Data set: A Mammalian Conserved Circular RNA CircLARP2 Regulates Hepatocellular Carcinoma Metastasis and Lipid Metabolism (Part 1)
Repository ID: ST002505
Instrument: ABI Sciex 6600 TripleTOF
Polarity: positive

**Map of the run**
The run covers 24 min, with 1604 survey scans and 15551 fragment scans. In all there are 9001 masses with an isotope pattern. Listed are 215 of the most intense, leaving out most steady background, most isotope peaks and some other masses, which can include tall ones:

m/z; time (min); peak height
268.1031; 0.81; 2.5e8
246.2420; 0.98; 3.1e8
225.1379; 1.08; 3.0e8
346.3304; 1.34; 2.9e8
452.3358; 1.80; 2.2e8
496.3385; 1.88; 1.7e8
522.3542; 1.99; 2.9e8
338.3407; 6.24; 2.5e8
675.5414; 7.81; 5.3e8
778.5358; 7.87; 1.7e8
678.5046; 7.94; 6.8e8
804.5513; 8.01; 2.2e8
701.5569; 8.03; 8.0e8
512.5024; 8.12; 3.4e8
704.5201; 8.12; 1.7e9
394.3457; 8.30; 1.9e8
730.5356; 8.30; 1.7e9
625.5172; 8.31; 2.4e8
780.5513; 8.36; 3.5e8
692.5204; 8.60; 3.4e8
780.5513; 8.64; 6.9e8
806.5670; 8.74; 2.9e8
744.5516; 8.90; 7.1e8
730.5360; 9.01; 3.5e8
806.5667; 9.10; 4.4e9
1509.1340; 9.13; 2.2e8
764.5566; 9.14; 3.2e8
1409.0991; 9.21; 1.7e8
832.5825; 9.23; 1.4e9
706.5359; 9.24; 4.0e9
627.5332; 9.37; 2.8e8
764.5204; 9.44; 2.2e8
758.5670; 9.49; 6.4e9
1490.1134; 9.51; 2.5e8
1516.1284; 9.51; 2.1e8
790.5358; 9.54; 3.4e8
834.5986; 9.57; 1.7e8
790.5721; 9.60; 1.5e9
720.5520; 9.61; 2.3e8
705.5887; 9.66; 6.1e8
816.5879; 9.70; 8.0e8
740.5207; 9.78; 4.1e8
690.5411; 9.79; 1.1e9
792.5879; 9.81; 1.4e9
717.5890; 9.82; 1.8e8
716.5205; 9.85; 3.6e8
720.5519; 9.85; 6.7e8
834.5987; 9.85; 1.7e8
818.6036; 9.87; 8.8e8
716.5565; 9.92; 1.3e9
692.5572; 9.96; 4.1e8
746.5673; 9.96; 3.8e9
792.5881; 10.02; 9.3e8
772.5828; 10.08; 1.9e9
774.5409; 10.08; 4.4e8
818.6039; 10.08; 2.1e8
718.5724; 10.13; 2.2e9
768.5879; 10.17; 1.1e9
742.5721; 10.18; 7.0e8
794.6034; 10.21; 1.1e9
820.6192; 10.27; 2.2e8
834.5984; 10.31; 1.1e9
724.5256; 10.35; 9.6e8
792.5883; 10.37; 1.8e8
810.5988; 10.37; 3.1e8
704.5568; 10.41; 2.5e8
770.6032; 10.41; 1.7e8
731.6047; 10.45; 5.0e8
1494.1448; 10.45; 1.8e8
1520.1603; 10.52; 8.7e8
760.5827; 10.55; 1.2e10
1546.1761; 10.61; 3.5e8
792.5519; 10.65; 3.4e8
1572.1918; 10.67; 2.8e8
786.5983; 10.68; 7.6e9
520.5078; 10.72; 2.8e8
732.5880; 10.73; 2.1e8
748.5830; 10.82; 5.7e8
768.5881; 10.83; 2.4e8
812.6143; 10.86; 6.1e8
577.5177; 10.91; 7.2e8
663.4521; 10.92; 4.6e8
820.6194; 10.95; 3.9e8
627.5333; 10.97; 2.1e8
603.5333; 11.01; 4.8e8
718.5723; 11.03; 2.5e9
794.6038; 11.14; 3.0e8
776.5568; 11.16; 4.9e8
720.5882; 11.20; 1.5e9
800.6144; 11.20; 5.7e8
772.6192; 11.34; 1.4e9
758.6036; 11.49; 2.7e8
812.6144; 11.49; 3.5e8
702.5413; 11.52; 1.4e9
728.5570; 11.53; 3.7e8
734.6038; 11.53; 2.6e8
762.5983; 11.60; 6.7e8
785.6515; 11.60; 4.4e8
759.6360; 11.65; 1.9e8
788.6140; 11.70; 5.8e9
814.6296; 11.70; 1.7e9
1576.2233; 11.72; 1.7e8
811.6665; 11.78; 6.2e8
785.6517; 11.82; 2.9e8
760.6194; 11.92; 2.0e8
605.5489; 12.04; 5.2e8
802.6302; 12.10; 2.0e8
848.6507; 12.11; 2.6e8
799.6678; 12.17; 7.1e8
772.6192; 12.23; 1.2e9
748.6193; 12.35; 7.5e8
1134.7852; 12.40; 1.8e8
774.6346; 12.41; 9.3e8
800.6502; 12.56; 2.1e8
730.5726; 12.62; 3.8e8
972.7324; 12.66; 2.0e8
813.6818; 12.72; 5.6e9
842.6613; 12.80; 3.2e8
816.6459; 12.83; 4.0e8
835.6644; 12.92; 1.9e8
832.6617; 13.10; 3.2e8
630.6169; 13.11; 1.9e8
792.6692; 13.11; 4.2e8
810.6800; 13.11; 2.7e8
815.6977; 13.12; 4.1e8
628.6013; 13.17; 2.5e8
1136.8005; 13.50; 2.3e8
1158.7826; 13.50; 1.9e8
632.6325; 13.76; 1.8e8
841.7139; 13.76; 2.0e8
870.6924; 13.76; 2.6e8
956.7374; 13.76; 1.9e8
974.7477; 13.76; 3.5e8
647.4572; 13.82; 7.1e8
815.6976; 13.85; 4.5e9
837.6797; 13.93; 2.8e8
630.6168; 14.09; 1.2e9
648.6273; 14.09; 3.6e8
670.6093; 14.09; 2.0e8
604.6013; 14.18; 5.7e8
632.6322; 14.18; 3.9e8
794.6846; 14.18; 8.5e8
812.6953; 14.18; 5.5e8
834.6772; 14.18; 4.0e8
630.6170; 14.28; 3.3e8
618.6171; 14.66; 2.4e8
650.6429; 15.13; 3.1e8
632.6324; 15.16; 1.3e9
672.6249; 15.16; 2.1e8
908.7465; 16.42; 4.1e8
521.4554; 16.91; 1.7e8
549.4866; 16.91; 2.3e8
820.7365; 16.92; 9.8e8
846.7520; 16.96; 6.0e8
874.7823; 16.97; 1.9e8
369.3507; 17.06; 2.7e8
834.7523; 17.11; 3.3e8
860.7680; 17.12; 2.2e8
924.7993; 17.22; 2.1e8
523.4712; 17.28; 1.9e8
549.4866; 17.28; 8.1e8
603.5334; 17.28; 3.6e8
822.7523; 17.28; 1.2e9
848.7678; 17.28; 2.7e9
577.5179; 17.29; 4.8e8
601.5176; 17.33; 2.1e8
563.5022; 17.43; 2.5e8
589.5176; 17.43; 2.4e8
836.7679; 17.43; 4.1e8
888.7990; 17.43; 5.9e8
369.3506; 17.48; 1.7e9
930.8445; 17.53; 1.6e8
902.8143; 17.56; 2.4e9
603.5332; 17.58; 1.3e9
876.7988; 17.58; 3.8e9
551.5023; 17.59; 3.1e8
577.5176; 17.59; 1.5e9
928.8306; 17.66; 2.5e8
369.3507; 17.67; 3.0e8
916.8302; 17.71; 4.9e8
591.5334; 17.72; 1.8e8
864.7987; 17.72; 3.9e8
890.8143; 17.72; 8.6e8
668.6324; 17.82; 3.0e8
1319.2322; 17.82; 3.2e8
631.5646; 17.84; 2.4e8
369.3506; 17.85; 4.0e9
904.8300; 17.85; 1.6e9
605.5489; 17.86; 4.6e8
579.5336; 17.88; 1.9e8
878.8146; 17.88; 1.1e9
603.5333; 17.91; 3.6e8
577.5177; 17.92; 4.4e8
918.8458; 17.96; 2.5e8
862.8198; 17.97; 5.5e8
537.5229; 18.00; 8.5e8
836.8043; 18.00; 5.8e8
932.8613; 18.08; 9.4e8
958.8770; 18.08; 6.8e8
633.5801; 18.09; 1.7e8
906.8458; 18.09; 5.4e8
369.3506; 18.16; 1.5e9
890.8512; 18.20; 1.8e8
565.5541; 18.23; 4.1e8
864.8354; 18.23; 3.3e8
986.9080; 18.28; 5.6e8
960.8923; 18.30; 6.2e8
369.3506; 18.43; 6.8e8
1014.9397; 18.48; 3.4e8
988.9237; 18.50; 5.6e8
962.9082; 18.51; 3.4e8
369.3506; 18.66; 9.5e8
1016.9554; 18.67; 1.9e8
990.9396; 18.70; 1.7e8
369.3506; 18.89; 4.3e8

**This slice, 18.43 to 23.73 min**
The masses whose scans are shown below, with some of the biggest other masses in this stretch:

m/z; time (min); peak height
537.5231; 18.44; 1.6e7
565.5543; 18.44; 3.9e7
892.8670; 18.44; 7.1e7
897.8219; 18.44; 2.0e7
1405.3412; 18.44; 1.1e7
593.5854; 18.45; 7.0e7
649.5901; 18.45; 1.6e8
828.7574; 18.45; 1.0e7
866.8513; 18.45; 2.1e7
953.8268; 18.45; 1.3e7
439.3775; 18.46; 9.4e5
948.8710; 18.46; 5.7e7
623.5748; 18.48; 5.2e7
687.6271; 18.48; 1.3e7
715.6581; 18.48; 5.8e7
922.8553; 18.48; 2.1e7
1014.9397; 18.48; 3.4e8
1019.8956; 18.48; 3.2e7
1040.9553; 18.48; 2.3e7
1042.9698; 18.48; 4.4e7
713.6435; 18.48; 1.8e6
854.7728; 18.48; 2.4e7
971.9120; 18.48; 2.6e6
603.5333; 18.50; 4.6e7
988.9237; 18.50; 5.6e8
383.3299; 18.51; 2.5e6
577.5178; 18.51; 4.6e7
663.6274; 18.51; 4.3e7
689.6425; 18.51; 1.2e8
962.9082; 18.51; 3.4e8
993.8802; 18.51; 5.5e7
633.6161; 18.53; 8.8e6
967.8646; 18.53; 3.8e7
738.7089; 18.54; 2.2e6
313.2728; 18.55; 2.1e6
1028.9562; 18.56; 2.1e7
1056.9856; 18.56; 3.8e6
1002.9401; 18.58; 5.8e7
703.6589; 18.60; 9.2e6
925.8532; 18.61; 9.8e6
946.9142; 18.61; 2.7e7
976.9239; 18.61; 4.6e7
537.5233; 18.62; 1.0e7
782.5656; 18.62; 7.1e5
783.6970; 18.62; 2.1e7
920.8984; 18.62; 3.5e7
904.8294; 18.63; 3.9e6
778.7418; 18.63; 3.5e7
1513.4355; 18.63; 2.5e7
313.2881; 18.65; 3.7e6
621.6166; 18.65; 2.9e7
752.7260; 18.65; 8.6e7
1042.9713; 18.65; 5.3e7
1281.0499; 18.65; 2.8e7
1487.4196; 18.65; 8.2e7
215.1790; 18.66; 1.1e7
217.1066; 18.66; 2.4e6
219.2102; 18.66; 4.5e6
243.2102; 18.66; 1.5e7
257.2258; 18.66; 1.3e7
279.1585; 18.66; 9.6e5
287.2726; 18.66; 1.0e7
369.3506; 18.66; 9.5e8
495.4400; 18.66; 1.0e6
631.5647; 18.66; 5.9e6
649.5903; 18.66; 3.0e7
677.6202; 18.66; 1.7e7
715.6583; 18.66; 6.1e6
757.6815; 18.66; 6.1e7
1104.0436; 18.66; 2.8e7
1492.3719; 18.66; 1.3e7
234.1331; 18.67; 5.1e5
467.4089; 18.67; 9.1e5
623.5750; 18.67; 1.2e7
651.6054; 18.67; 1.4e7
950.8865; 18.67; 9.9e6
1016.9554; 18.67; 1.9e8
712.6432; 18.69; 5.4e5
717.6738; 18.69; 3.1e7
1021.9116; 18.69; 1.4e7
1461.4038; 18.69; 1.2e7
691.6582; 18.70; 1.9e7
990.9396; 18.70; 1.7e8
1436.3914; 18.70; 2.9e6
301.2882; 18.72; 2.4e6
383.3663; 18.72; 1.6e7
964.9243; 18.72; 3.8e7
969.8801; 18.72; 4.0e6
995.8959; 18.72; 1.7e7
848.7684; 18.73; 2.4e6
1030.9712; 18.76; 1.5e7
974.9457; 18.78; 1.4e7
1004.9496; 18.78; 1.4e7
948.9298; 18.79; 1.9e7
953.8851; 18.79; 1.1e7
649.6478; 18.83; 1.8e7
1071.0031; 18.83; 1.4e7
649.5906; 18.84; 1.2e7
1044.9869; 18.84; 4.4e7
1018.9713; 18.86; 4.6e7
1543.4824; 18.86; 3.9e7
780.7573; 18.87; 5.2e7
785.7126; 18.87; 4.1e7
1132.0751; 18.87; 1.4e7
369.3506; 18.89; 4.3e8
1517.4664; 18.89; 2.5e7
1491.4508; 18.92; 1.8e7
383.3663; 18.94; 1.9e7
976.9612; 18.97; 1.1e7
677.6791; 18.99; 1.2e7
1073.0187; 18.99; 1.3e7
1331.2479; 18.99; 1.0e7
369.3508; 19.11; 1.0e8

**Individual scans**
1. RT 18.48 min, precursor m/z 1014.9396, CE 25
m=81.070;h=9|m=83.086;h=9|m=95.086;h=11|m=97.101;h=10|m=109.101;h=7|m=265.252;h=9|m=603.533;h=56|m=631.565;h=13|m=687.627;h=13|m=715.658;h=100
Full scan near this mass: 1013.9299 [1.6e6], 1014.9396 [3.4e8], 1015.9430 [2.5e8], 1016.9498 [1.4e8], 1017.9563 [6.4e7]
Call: [M+NH4]+ of TG 62:3, C65H120O6 (rule-based lipid annotation). Only the total of carbons and double bonds is known.
Peaks: 715.658: C47H87O4+; 687.627: C45H83O4+; 631.565: C41H75O4+; 603.533: C39H71O4+; 265.252: C18H33O+; 109.101: C8H13+; 97.101: C7H13+; 95.086: C7H11+; 83.086: C6H11+; 81.070: C6H9+

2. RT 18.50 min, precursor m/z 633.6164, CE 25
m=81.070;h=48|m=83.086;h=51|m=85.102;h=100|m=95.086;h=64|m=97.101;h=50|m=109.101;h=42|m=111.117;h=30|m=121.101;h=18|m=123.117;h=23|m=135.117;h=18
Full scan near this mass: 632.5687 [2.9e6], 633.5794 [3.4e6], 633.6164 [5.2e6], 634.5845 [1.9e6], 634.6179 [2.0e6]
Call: Formula only (level 4): ion C42H81O3+; adduct uncertain.
Peaks: 135.117: C10H15+; 123.117: C9H15+; 121.101: C9H13+; 111.117: C8H15+; 109.101: C8H13+; 97.101: C7H13+; 95.086: C7H11+; 85.102: C6H13+; 83.086: C6H11+; 81.070: C6H9+

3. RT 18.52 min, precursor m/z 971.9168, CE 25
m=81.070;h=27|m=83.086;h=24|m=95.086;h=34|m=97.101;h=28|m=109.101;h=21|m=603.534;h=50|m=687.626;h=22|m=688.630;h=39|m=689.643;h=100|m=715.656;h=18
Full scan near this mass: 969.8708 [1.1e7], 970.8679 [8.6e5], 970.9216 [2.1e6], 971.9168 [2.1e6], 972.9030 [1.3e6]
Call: Ion formula probably C63H120NO5+.

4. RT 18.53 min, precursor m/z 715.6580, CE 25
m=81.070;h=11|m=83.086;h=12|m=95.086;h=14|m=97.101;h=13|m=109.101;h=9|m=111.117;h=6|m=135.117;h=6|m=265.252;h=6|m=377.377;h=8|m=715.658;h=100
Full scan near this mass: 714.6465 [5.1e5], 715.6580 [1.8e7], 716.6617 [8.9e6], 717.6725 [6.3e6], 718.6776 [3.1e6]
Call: Comes out with scan 1, which has this ion among its fragments, so it may be a piece broken off in the ion source. Going by this scan only: Composition C47H87O4+; not identified further. Class: Glycerolipids.
Peaks: 715.658: C47H87O4+ (precursor); 377.377: C26H49O+; 135.117: C10H15+; 111.117: C8H15+; 109.101: C8H13+; 97.101: C7H13+; 95.086: C7H11+; 83.086: C6H11+; 81.070: C6H9+

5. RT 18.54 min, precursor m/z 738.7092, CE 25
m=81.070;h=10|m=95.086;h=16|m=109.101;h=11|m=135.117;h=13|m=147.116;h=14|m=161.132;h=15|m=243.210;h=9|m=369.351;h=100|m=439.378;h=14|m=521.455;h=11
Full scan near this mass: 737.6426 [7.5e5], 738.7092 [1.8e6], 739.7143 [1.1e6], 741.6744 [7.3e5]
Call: [M+NH4]+ of CE 23:1, C50H88O2 (rule-based lipid annotation).
Peaks: 369.351: C27H45+; 243.210: C18H27+; 161.132: C12H17+; 147.116: C11H15+; 135.117: C10H15+; 109.101: C8H13+; 95.086: C7H11+; 81.070: C6H9+

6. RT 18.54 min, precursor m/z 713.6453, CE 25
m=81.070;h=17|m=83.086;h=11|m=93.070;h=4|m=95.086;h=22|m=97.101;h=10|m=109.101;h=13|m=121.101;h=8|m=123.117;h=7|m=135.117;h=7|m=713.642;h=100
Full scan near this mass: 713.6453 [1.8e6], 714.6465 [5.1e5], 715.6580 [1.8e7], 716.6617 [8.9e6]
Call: Ion formula probably C47H85O4+.
Peaks: 713.642: C47H85O4+ (precursor); 135.117: C10H15+; 123.117: C9H15+; 121.101: C9H13+; 109.101: C8H13+; 97.101: C7H13+; 95.086: C7H11+; 93.070: C7H9+; 83.086: C6H11+; 81.070: C6H9+

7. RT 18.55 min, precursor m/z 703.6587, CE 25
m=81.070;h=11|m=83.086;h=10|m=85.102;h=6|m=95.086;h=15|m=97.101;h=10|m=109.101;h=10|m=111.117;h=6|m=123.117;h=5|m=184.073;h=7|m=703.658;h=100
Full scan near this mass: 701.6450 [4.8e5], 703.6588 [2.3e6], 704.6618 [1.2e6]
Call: The ion is best explained as C46H87O4+.
Peaks: 703.658: C46H87O4+ (precursor); 123.117: C9H15+; 111.117: C8H15+; 109.101: C8H13+; 97.101: C7H13+; 95.086: C7H11+; 85.102: C6H13+; 83.086: C6H11+; 81.070: C6H9+

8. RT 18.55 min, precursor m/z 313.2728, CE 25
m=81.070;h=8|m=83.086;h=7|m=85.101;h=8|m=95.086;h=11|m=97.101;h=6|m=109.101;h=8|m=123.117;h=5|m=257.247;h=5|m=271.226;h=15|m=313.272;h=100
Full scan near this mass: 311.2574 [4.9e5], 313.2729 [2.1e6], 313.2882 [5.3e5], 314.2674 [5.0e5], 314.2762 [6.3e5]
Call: Composition C19H37O3+; not identified further.
Peaks: 313.272: C19H37O3+ (precursor); 257.247: C16H33O2+ (C3H4O lost); 123.117: C9H15+ (C10H22O3 lost); 109.101: C8H13+; 97.101: C7H13+; 95.086: C7H11+; 85.101: C6H13+; 83.086: C6H11+; 81.070: C6H9+

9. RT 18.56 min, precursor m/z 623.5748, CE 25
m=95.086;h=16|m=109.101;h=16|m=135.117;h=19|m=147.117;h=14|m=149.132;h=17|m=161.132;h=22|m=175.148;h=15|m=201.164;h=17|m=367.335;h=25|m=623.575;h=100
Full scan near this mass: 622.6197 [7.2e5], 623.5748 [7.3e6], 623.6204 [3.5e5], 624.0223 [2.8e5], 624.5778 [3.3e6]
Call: Ion formula probably C43H75O2+.
Peaks: 623.575: C43H75O2+ (precursor); 367.335: C27H43+; 201.164: C15H21+; 175.148: C13H19+; 161.132: C12H17+; 149.132: C11H17+; 147.117: C11H15+; 135.117: C10H15+; 109.101: C8H13+; 95.086: C7H11+

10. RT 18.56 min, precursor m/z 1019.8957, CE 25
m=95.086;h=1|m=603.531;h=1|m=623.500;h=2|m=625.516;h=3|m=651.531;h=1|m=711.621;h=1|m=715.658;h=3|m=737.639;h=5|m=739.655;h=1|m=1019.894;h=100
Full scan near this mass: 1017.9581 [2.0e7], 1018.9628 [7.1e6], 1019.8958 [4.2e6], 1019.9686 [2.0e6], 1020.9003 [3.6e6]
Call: Appears at about the same time as scan 1, and the two masses fit one molecule, C65H120O6, as [M+NH4]+ there and [M+Na]+ here. So this ion is probably C65H120NaO6+.
Peaks: 1019.894: C65H120NaO6+ (precursor); 651.531: C41H72NaO4+; 625.516: C39H70NaO4+; 623.500: C39H68NaO4+; 603.531: C37H72NaO4+; 95.086: C7H11+

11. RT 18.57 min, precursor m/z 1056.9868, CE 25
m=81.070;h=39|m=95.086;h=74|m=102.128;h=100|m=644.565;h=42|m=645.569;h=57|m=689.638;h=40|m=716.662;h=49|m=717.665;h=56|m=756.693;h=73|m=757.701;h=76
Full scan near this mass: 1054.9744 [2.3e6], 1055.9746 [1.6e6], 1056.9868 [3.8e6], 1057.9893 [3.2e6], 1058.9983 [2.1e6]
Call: Ion formula probably C68H130NO6+.
Peaks: 717.665: C46H87NO4+•; 645.569: C41H75NO4+•; 95.086: C7H11+; 81.070: C6H9+

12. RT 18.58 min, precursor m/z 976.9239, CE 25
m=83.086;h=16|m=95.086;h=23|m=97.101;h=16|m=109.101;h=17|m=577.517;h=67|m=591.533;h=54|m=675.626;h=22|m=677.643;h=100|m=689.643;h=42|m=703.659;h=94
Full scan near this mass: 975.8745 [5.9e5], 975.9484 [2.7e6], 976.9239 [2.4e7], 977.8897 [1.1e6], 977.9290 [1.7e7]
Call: Level 3: TG 59:1 | C62H118O6 | [M+NH4]+.
Peaks: 703.659: C46H87O4+; 689.643: C45H85O4+; 677.643: C44H85O4+; 109.101: C8H13+; 97.101: C7H13+; 95.086: C7H11+; 83.086: C6H11+

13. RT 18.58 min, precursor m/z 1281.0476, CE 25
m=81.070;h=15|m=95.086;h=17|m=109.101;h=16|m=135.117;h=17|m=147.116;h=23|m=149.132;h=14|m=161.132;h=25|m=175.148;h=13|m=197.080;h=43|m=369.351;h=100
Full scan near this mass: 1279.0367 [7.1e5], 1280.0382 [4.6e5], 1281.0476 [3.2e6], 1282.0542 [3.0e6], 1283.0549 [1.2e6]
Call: Fragments with one fitting formula: 161.132 C12H17+, 149.132 C11H17+, 135.117 C10H15+, 109.101 C8H13+, 95.086 C7H11+, 81.070 C6H9+. No confident formula. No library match.

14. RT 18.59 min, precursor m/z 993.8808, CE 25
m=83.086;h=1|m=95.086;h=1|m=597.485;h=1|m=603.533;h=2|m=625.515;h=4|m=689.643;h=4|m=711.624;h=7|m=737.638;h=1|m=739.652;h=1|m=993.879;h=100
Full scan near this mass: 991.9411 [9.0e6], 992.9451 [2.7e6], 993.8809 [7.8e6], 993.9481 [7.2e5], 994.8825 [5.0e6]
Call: Composition C63H118NaO6+; not identified further.

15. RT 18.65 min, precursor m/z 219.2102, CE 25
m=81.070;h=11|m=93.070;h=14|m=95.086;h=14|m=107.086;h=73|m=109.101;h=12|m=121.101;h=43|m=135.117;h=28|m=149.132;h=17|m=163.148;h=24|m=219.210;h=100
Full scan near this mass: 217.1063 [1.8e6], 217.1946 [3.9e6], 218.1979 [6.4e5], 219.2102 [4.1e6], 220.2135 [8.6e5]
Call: Composition C16H27+; not identified further.
Peaks: 219.210: C16H27+ (precursor); 163.148: C12H19+ (C4H8 lost); 149.132: C11H17+ (C5H10 lost); 135.117: C10H15+ (C6H12 lost); 121.101: C9H13+ (C7H14 lost); 109.101: C8H13+ (C8H14 lost); 107.086: C8H11+ (C8H16 lost); 95.086: C7H11+ (C9H16 lost); 93.070: C7H9+ (C9H18 lost); 81.070: C6H9+ (C10H18 lost)

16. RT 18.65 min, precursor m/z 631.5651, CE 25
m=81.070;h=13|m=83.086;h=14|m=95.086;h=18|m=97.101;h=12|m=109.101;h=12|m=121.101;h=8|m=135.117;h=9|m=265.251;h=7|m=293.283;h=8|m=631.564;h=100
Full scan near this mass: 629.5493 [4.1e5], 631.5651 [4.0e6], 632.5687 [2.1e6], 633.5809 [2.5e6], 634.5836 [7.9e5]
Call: Composition C41H75O4+; not identified further. Class: Glycerolipids.
Peaks: 631.564: C41H75O4+ (precursor); 293.283: C20H37O+; 135.117: C10H15+; 121.101: C9H13+; 109.101: C8H13+; 97.101: C7H13+; 95.086: C7H11+; 83.086: C6H11+; 81.070: C6H9+

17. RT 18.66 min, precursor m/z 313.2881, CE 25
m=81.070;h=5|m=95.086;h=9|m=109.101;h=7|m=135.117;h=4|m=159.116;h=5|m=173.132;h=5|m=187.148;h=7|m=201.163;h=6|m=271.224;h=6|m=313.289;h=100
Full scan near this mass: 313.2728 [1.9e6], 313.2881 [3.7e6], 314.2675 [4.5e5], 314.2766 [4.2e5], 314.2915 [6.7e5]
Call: Composition C23H37+; not identified further.
Peaks: 313.289: C23H37+ (precursor); 201.163: C15H21+ (C8H16 lost); 187.148: C14H19+ (C9H18 lost); 173.132: C13H17+ (C10H20 lost); 159.116: C12H15+ (C11H22 lost); 135.117: C10H15+ (C13H22 lost); 109.101: C8H13+; 95.086: C7H11+; 81.070: C6H9+

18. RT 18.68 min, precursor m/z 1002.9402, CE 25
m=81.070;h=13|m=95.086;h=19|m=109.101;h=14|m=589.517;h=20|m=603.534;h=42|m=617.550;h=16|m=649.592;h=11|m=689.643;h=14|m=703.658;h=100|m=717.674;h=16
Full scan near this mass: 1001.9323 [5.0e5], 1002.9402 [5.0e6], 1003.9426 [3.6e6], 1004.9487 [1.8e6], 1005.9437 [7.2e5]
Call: triacylglycerol; TG 61:2; C64H120O6; [M+NH4]+. Only the total of carbons and double bonds is known.
Peaks: 717.674: C47H89O4+; 689.643: C45H85O4+; 617.550: C40H73O4+; 603.534: C39H71O4+; 109.101: C8H13+; 95.086: C7H11+; 81.070: C6H9+

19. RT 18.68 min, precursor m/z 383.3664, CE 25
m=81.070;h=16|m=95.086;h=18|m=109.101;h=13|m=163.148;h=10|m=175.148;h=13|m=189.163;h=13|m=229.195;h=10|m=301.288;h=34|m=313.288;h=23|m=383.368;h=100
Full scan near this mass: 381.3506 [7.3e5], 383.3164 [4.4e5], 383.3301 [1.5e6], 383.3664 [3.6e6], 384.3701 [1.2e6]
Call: Composition C28H47+; not identified further. Class: Steroids and steroid derivatives.
Peaks: 383.368: C28H47+ (precursor); 301.288: C22H37+ (C6H10 lost); 229.195: C17H25+ (C11H22 lost); 189.163: C14H21+ (C14H26 lost); 175.148: C13H19+; 163.148: C12H19+; 109.101: C8H13+; 95.086: C7H11+; 81.070: C6H9+

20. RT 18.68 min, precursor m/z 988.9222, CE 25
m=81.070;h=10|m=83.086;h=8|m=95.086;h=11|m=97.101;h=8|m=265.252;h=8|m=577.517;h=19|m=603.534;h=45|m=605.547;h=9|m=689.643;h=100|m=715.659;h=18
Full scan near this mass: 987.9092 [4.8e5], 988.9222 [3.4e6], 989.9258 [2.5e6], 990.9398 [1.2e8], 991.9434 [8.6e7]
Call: Level 3: TG 60:2 | C63H118O6 | [M+NH4]+.
Peaks: 715.659: C47H87O4+; 689.643: C45H85O4+; 603.534: C39H71O4+; 97.101: C7H13+; 95.086: C7H11+; 83.086: C6H11+; 81.070: C6H9+

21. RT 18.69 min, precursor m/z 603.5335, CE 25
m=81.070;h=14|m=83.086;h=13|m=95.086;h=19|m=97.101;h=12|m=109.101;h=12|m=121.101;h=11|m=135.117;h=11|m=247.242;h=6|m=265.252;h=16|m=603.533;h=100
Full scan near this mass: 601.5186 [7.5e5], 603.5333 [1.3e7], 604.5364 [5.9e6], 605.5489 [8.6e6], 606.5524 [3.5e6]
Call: Composition C39H71O4+; not identified further. Class: Glycerolipids.
Peaks: 603.533: C39H71O4+ (precursor); 265.252: C18H33O+; 247.242: C18H31+; 135.117: C10H15+; 121.101: C9H13+; 109.101: C8H13+; 97.101: C7H13+; 95.086: C7H11+; 83.086: C6H11+; 81.070: C6H9+

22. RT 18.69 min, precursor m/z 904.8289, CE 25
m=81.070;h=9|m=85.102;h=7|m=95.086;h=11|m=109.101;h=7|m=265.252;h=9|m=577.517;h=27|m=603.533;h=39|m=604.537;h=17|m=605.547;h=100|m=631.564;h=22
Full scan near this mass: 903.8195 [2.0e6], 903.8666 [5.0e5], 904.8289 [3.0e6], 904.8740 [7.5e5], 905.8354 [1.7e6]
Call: Level 3: TG 54:2 | C57H106O6 | [M+NH4]+.
Peaks: 109.101: C8H13+; 95.086: C7H11+; 85.102: C6H13+; 81.070: C6H9+

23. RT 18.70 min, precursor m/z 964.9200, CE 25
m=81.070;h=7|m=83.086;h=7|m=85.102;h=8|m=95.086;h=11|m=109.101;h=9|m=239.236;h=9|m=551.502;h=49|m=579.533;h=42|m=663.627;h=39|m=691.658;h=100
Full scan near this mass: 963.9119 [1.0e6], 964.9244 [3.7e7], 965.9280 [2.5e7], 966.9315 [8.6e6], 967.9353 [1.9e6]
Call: Composition C61H122NO6+; not identified further.

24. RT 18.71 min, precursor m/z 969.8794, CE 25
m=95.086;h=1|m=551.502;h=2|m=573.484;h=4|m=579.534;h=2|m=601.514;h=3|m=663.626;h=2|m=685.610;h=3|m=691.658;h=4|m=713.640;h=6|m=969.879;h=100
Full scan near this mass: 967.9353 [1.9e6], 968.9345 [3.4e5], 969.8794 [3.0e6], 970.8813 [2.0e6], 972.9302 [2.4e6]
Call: Ion formula probably C61H118NaO6+.
Peaks: 969.879: C61H118NaO6+ (precursor); 713.640: C45H86NaO4+; 691.658: C43H88NaO4+; 685.610: C43H82NaO4+; 663.626: C41H84NaO4+; 573.484: C35H66NaO4+; 95.086: C7H11+

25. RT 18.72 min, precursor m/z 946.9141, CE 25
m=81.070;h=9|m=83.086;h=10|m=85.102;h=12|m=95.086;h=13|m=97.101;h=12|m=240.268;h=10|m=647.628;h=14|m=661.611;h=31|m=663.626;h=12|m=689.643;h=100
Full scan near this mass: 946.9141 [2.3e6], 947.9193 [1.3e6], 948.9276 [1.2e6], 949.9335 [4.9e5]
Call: Composition C61H120NO5+; not identified further. Another ion of the same compound would help confirm this.
Peaks: 689.643: C45H85O4+; 661.611: C43H81O4+; 240.268: C16H34N+; 97.101: C7H13+; 95.086: C7H11+; 85.102: C6H13+; 83.086: C6H11+; 81.070: C6H9+

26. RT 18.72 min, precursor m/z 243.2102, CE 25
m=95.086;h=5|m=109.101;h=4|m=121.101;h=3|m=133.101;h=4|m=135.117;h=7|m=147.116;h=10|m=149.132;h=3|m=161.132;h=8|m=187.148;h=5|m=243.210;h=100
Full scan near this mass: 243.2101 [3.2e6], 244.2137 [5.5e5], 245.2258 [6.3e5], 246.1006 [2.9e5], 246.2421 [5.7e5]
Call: Composition C18H27+; not identified further.
Peaks: 243.210: C18H27+ (precursor); 187.148: C14H19+ (C4H8 lost); 161.132: C12H17+ (C6H10 lost); 149.132: C11H17+ (C7H10 lost); 147.116: C11H15+ (C7H12 lost); 135.117: C10H15+ (C8H12 lost); 133.101: C10H13+ (C8H14 lost); 121.101: C9H13+ (C9H14 lost); 109.101: C8H13+ (C10H14 lost); 95.086: C7H11+ (C11H16 lost)

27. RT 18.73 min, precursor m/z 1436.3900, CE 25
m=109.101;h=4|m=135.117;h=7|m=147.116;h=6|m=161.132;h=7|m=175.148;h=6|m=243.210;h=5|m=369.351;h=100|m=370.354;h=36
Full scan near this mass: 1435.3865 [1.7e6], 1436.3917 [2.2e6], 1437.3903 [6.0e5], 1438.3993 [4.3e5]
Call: Fragments with one fitting formula: 147.116 C11H15+, 135.117 C10H15+. No confident formula. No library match.

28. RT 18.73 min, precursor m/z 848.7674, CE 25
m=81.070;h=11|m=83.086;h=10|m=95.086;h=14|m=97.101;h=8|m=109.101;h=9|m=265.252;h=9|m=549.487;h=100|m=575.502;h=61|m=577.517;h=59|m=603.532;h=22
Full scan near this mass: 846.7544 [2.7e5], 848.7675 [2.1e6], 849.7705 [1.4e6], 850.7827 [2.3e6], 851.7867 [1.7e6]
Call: triacylglycerol; TG 50:2; C53H98O6; [M+NH4]+. Only the total of carbons and double bonds is known.
Peaks: 575.502: C37H67O4+; 549.487: C35H65O4+; 265.252: C18H33O+; 109.101: C8H13+; 97.101: C7H13+; 95.086: C7H11+; 83.086: C6H11+; 81.070: C6H9+

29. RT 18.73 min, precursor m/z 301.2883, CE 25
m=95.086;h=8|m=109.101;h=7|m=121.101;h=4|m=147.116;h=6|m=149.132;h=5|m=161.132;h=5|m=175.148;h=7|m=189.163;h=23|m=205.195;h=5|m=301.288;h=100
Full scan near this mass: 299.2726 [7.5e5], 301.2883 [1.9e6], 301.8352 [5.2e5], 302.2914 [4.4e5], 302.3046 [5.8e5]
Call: Composition C22H37+; not identified further.
Peaks: 301.288: C22H37+ (precursor); 205.195: C15H25+ (C7H12 lost); 189.163: C14H21+ (C8H16 lost); 175.148: C13H19+ (C9H18 lost); 161.132: C12H17+ (C10H20 lost); 149.132: C11H17+ (C11H20 lost); 147.116: C11H15+ (C11H22 lost); 121.101: C9H13+ (C13H24 lost); 109.101: C8H13+ (C14H24 lost); 95.086: C7H11+

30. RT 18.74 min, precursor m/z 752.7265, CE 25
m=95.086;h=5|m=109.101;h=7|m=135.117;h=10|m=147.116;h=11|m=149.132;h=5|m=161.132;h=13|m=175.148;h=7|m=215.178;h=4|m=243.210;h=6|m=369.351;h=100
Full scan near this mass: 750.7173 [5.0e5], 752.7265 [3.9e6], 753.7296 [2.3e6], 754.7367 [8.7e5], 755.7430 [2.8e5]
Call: Fragments are those of a cholesteryl ester. Mass fits CE 24:1, C51H90O2, as [M+NH4]+.
Peaks: 175.148: C13H19+; 161.132: C12H17+; 149.132: C11H17+; 147.116: C11H15+; 135.117: C10H15+; 109.101: C8H13+; 95.086: C7H11+

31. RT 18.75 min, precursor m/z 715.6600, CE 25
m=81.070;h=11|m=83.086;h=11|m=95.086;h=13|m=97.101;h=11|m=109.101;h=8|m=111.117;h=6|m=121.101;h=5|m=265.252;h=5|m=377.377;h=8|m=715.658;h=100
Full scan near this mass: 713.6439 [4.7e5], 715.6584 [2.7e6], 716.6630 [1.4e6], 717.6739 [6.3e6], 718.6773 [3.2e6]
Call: C47H87O4+; most likely C47H88O5 as [M+H-H2O]+. No structure assigned. Class: Glycerolipids.
Peaks: 715.658: C47H87O4+ (precursor); 377.377: C26H49O+; 121.101: C9H13+; 111.117: C8H15+; 109.101: C8H13+; 97.101: C7H13+; 95.086: C7H11+; 83.086: C6H11+; 81.070: C6H9+

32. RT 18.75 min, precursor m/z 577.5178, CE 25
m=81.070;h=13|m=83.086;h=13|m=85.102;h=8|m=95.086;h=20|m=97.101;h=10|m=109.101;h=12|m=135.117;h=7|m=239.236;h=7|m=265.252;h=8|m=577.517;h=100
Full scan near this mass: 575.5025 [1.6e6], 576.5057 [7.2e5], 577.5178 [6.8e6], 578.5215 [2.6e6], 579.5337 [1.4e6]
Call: Composition C37H69O4+; not identified further. Class: Glycerolipids.
Peaks: 577.517: C37H69O4+ (precursor); 265.252: C18H33O+; 239.236: C16H31O+; 135.117: C10H15+; 109.101: C8H13+; 97.101: C7H13+; 95.086: C7H11+; 85.102: C6H13+; 83.086: C6H11+; 81.070: C6H9+

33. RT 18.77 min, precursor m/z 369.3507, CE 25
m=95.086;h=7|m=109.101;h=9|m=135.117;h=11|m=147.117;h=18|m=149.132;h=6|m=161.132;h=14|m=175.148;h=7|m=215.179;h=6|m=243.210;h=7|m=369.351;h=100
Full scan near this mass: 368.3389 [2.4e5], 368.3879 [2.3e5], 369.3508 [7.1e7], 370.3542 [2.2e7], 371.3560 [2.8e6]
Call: Composition C27H45+; not identified further. Class: Steroids and steroid derivatives.
Peaks: 369.351: C27H45+ (precursor); 243.210: C18H27+ (C9H18 lost); 215.179: C16H23+ (C11H22 lost); 175.148: C13H19+ (C14H26 lost); 161.132: C12H17+; 149.132: C11H17+; 147.117: C11H15+; 135.117: C10H15+; 109.101: C8H13+; 95.086: C7H11+

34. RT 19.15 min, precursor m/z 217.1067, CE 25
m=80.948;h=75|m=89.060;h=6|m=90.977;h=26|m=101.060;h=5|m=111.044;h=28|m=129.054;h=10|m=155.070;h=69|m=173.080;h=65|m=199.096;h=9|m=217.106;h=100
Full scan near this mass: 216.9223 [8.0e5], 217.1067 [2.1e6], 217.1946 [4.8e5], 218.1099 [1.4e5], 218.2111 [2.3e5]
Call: C10H17O5+; most likely C10H16O5 as [M+H]+. No structure assigned.
Ranked candidates: Lactone G (AA-DEG), O=C1CCCCC(=O)OCCOCCO1 as [M+H]+ 29%; bis(2-hydroxyethyl) hexanedioate, O=C(CCCCC(=O)OCCO)OCCO as [M+H-H2O]+ 5%; not listed 66%
Peaks: 217.106: C10H17O5+ (precursor); 199.096: C10H15O4+ (H2O lost); 173.080: C8H13O4+ (C2H4O lost); 155.070: C8H11O3+ (C2H6O2 lost); 129.054: C6H9O3+ (C4H8O2 lost); 111.044: C6H7O2+ (C4H10O3 lost); 101.060: C5H9O2+ (C5H8O3 lost); 89.060: C4H9O2+ (C6H8O3 lost)

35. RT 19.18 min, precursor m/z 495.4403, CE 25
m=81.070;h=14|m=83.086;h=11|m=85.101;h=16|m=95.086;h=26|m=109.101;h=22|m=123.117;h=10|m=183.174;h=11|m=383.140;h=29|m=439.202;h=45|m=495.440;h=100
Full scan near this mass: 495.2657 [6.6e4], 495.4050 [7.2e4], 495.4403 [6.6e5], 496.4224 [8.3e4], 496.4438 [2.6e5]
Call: Fragments with one fitting formula: 123.117 C9H15+, 109.101 C8H13+, 95.086 C7H11+, 85.101 C6H13+, 83.086 C6H11+, 81.070 C6H9+. No confident formula. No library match.

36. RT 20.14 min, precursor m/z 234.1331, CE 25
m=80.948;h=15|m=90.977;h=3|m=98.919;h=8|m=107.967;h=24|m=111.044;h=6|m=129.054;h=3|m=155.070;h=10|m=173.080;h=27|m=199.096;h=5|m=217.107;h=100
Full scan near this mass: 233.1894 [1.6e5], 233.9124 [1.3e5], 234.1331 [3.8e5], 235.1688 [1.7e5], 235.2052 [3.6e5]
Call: This mass peaks at the same time as that of scan 34, and together they fit one molecule, C10H16O5, as [M+H]+ there and [M+NH4]+ here. The ion is then C10H20NO5+.
Peaks: 217.107: C10H17O5+ (NH3 lost); 199.096: C10H15O4+ (H2O + NH3 lost); 173.080: C8H13O4+ (C2H7NO lost); 155.070: C8H11O3+; 111.044: C6H7O2+

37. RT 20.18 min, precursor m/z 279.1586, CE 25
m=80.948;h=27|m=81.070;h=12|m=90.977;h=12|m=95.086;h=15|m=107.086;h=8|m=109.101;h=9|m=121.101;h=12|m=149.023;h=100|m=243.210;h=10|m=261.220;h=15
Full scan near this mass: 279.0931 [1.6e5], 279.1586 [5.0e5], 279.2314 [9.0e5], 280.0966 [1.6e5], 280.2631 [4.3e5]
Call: C16H23O4+; most likely C16H22O4 as [M+H]+. No structure assigned. Class: Benzene and substituted derivatives.
Peaks: 149.023: C8H5O3+ (C8H18O lost); 121.101: C9H13+ (C7H10O4 lost); 109.101: C8H13+ (C8H10O4 lost); 107.086: C8H11+ (C8H12O4 lost); 95.086: C7H11+ (C9H12O4 lost); 81.070: C6H9+ (C10H14O4 lost)

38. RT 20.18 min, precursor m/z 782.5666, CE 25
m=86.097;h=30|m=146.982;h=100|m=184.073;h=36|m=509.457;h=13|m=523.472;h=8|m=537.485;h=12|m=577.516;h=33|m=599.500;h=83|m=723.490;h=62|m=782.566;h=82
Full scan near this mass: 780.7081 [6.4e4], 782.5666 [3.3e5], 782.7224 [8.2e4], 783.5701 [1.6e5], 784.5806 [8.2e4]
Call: [M+Na]+ of PC 34:1, C42H82NO8P.
Peaks: 782.566: C42H82NNaO8P+ (precursor); 599.500: C37H68NaO4+ (C5H14NO4P lost); 577.516: C35H70NaO4+; 537.485: C32H66NaO4+; 523.472: C33H63O4+; 509.457: C32H61O4+; 146.982: C2H5NaO4P+; 86.097: C5H12N+

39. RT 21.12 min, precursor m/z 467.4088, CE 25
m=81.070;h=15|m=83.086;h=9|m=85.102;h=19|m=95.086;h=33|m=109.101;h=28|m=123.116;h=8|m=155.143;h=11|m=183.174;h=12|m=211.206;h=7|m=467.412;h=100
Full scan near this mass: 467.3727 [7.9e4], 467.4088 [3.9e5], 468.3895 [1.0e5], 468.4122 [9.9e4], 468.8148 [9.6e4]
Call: Ion formula probably C29H55O4+.
Peaks: 467.412: C29H55O4+ (precursor); 211.206: C14H27O+; 183.174: C12H23O+; 155.143: C10H19O+; 123.116: C9H15+; 109.101: C8H13+; 95.086: C7H11+; 85.102: C6H13+; 83.086: C6H11+; 81.070: C6H9+

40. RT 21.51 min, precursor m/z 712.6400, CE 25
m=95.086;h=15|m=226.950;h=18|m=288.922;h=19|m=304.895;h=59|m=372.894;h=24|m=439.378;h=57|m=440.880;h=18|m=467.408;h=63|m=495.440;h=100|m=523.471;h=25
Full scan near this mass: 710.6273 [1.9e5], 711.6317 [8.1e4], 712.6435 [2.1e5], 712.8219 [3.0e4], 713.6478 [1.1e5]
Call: C43H86NO6+; most likely C43H82O6 as [M+NH4]+. No structure assigned.

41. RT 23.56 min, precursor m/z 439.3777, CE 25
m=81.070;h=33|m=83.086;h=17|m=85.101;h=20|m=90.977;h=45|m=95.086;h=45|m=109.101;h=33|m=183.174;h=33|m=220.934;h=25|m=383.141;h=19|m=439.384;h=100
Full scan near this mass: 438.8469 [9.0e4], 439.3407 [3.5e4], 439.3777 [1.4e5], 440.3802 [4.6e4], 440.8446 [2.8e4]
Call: Fragments with one fitting formula: 109.101 C8H13+, 95.086 C7H11+, 85.101 C6H13+, 83.086 C6H11+, 81.070 C6H9+. No confident formula. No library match.

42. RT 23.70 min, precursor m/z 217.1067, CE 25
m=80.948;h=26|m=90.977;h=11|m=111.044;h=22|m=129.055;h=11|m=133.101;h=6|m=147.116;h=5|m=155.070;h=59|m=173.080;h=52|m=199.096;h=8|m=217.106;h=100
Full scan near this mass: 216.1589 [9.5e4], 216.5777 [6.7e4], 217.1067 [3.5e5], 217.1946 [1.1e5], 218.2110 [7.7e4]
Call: C10H17O5+; most likely C10H16O5 as [M+H]+. No structure assigned.
Ranked candidates: Lactone G (AA-DEG), O=C1CCCCC(=O)OCCOCCO1 as [M+H]+ 29%; bis(2-hydroxyethyl) hexanedioate, O=C(CCCCC(=O)OCCO)OCCO as [M+H-H2O]+ 5%; not listed 66%
Peaks: 217.106: C10H17O5+ (precursor); 173.080: C8H13O4+ (C2H4O lost); 155.070: C8H11O3+ (C2H6O2 lost); 129.055: C6H9O3+ (C4H8O2 lost); 111.044: C6H7O2+ (C4H10O3 lost)

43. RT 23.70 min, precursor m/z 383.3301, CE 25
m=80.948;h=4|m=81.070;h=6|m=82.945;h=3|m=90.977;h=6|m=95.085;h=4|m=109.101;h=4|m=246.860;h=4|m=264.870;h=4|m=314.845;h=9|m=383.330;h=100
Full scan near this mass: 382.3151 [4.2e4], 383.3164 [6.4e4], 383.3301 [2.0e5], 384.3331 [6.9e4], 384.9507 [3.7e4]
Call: Ion formula probably C27H43O+. This spectrum alone may not be enough to confirm it.

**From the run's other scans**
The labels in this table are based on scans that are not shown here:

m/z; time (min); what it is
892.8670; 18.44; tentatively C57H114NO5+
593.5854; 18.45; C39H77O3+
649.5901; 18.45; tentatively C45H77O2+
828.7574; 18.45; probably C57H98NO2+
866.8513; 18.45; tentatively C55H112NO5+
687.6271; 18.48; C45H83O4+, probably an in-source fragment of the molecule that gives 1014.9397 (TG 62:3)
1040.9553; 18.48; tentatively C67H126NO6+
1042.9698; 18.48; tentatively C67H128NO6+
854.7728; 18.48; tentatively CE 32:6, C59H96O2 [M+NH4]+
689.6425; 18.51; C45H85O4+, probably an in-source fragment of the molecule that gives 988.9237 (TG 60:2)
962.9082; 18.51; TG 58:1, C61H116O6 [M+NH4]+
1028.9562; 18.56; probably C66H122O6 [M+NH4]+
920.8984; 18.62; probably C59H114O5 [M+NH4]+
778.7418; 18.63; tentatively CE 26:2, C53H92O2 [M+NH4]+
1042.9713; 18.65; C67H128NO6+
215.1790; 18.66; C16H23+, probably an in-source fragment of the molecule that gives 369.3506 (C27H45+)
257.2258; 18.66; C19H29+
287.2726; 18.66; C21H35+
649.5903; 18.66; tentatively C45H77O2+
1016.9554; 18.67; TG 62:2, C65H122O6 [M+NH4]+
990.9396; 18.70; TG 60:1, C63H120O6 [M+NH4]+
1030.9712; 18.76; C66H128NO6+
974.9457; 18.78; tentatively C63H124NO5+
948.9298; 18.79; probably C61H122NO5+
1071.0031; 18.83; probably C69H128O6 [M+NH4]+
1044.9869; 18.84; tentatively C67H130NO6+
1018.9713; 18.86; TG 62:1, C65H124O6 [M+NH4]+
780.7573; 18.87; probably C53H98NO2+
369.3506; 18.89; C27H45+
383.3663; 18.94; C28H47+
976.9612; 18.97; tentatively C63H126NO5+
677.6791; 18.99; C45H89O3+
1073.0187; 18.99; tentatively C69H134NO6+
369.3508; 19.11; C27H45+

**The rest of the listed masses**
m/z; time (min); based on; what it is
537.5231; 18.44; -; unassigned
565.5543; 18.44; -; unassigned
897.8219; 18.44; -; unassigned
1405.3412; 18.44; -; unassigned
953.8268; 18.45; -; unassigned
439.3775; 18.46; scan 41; unassigned
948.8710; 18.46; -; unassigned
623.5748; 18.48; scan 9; tentatively C43H75O2+
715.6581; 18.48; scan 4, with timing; C47H87O4+, probably an in-source fragment of the molecule that gives 988.9237 (TG 60:2)
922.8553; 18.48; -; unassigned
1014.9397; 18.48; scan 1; TG 62:3, C65H120O6 [M+NH4]+
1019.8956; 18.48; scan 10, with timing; probably [M+Na]+ of the molecule that gives 1014.9397 (TG 62:3)
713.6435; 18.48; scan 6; tentatively C47H85O4+
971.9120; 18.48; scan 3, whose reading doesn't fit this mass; unassigned
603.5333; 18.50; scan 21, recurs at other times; C39H71O4+ (perhaps background, or a peak's tail)
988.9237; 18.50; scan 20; TG 60:2, C63H118O6 [M+NH4]+
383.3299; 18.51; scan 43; tentatively C27H43O+
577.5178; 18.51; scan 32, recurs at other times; C37H69O4+ (perhaps background, or a peak's tail)
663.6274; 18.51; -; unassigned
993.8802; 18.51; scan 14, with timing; probably [M+Na]+ of the molecule that gives 988.9237 (TG 60:2)
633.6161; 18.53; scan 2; C42H81O3+
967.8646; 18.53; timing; probably [M+Na]+ of the molecule that gives 962.9082 (TG 58:1)
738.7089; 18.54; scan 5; CE 23:1, C50H88O2 [M+NH4]+
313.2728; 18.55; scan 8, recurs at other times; C19H37O3+ (perhaps background, or a peak's tail)
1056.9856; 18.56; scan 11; tentatively C68H130NO6+
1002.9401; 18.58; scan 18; TG 61:2, C64H120O6 [M+NH4]+
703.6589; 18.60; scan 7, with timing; C46H87O4+, probably an in-source fragment of the molecule that gives 976.9239 (TG 59:1)
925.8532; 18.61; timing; probably [M+Na]+ of the molecule that gives 920.8984 (C59H114O5)
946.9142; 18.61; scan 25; probably C61H120NO5+
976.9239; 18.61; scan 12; TG 59:1, C62H118O6 [M+NH4]+
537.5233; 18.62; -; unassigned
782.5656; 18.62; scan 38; PC 34:1, C42H82NO8P [M+Na]+
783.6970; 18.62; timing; probably [M+Na]+ of the molecule that gives 778.7418 (tentatively CE 26:2)
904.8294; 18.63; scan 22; TG 54:2, C57H106O6 [M+NH4]+
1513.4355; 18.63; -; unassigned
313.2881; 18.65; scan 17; C23H37+
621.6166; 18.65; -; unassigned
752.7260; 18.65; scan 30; CE 24:1, C51H90O2 [M+NH4]+
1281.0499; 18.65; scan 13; unassigned
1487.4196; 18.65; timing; probably [2M+NH4]+ of the molecule that gives 752.7260 (CE 24:1)
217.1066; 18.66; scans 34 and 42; probably C10H16O5 [M+H]+
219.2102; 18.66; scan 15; C16H27+
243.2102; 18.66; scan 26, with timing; C18H27+, probably an in-source fragment of the molecule that gives 369.3506 (C27H45+)
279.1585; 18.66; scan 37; probably C16H22O4 [M+H]+
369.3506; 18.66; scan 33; C27H45+
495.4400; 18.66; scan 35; unassigned
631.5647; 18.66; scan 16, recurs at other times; C41H75O4+ (perhaps background, or a peak's tail)
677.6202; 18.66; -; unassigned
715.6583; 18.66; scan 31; probably C47H88O5 [M+H-H2O]+
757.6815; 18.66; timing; probably [M+Na]+ of the molecule that gives 752.7260 (CE 24:1)
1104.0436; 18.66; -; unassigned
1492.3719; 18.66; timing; probably [2M+Na]+ of the molecule that gives 752.7260 (CE 24:1)
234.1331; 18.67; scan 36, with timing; probably [M+NH4]+ of the molecule that gives 217.1066 (C10H16O5)
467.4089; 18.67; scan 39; tentatively C29H55O4+
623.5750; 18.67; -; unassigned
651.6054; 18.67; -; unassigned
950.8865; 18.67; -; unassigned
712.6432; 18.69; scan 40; probably C43H82O6 [M+NH4]+
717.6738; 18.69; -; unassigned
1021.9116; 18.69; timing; probably [M+Na]+ of the molecule that gives 1016.9554 (TG 62:2)
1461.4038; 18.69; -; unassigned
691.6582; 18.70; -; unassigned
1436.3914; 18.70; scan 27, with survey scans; probably an isotope peak of 1435.3883
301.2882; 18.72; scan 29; C22H37+
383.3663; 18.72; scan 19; C28H47+
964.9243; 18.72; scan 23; probably C61H122NO6+
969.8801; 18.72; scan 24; tentatively C61H118NaO6+
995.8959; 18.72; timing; probably [M+Na]+ of the molecule that gives 990.9396 (TG 60:1)
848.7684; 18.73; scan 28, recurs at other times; TG 50:2, C53H98O6 [M+NH4]+ (perhaps background, or a peak's tail)
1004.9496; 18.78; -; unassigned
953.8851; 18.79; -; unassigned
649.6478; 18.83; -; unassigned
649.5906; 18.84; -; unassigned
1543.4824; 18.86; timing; probably [2M+NH4]+ of the molecule that gives 780.7573 (C53H94O2)
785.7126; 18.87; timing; probably [M+Na]+ of the molecule that gives 780.7573 (C53H94O2)
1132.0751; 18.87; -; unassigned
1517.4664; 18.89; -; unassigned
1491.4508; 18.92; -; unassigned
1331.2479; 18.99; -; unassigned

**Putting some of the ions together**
- At 18.48 min, 3 masses probably come from one molecule, TG 62:3 (C65H120O6): 1014.9397 [M+NH4]+, 1019.8956 [M+Na]+ and 687.6271 fragment.
- At 18.50 min, 4 masses probably come from one molecule, TG 60:2 (C63H118O6): 988.9237 [M+NH4]+, 993.8802 [M+Na]+, 689.6425 fragment and 715.6581 fragment.
- At 18.51 min, 2 masses probably come from one molecule, TG 58:1 (C61H116O6): 962.9082 [M+NH4]+ and 967.8646 [M+Na]+.
- At 18.61 min, 2 masses probably come from one molecule, TG 59:1 (C62H118O6): 976.9239 [M+NH4]+ and 703.6589 fragment.
- At 18.62 min, 2 masses probably come from one molecule, C59H114O5: 920.8984 [M+NH4]+ and 925.8532 [M+Na]+.
- At 18.63 min, 2 masses probably come from one molecule, tentatively CE 26:2 (C53H92O2): 778.7418 [M+NH4]+ and 783.6970 [M+Na]+.
- At 18.65 min, 4 masses probably come from one molecule, CE 24:1 (C51H90O2): 752.7260 [M+NH4]+, 757.6815 [M+Na]+, 1492.3719 [2M+Na]+ and 1487.4196 [2M+NH4]+.
- At 18.66 min, 2 masses probably come from one molecule, C10H16O5: 217.1066 [M+H]+ and 234.1331 [M+NH4]+.
- At 18.67 min, 2 masses probably come from one molecule, TG 62:2 (C65H122O6): 1016.9554 [M+NH4]+ and 1021.9116 [M+Na]+.
- At 18.70 min, 2 masses probably come from one molecule, TG 60:1 (C63H120O6): 990.9396 [M+NH4]+ and 995.8959 [M+Na]+.
- At 18.87 min, 3 masses probably come from one molecule, C53H94O2: 780.7573 [M+NH4]+, 785.7126 [M+Na]+ and 1543.4824 [2M+NH4]+.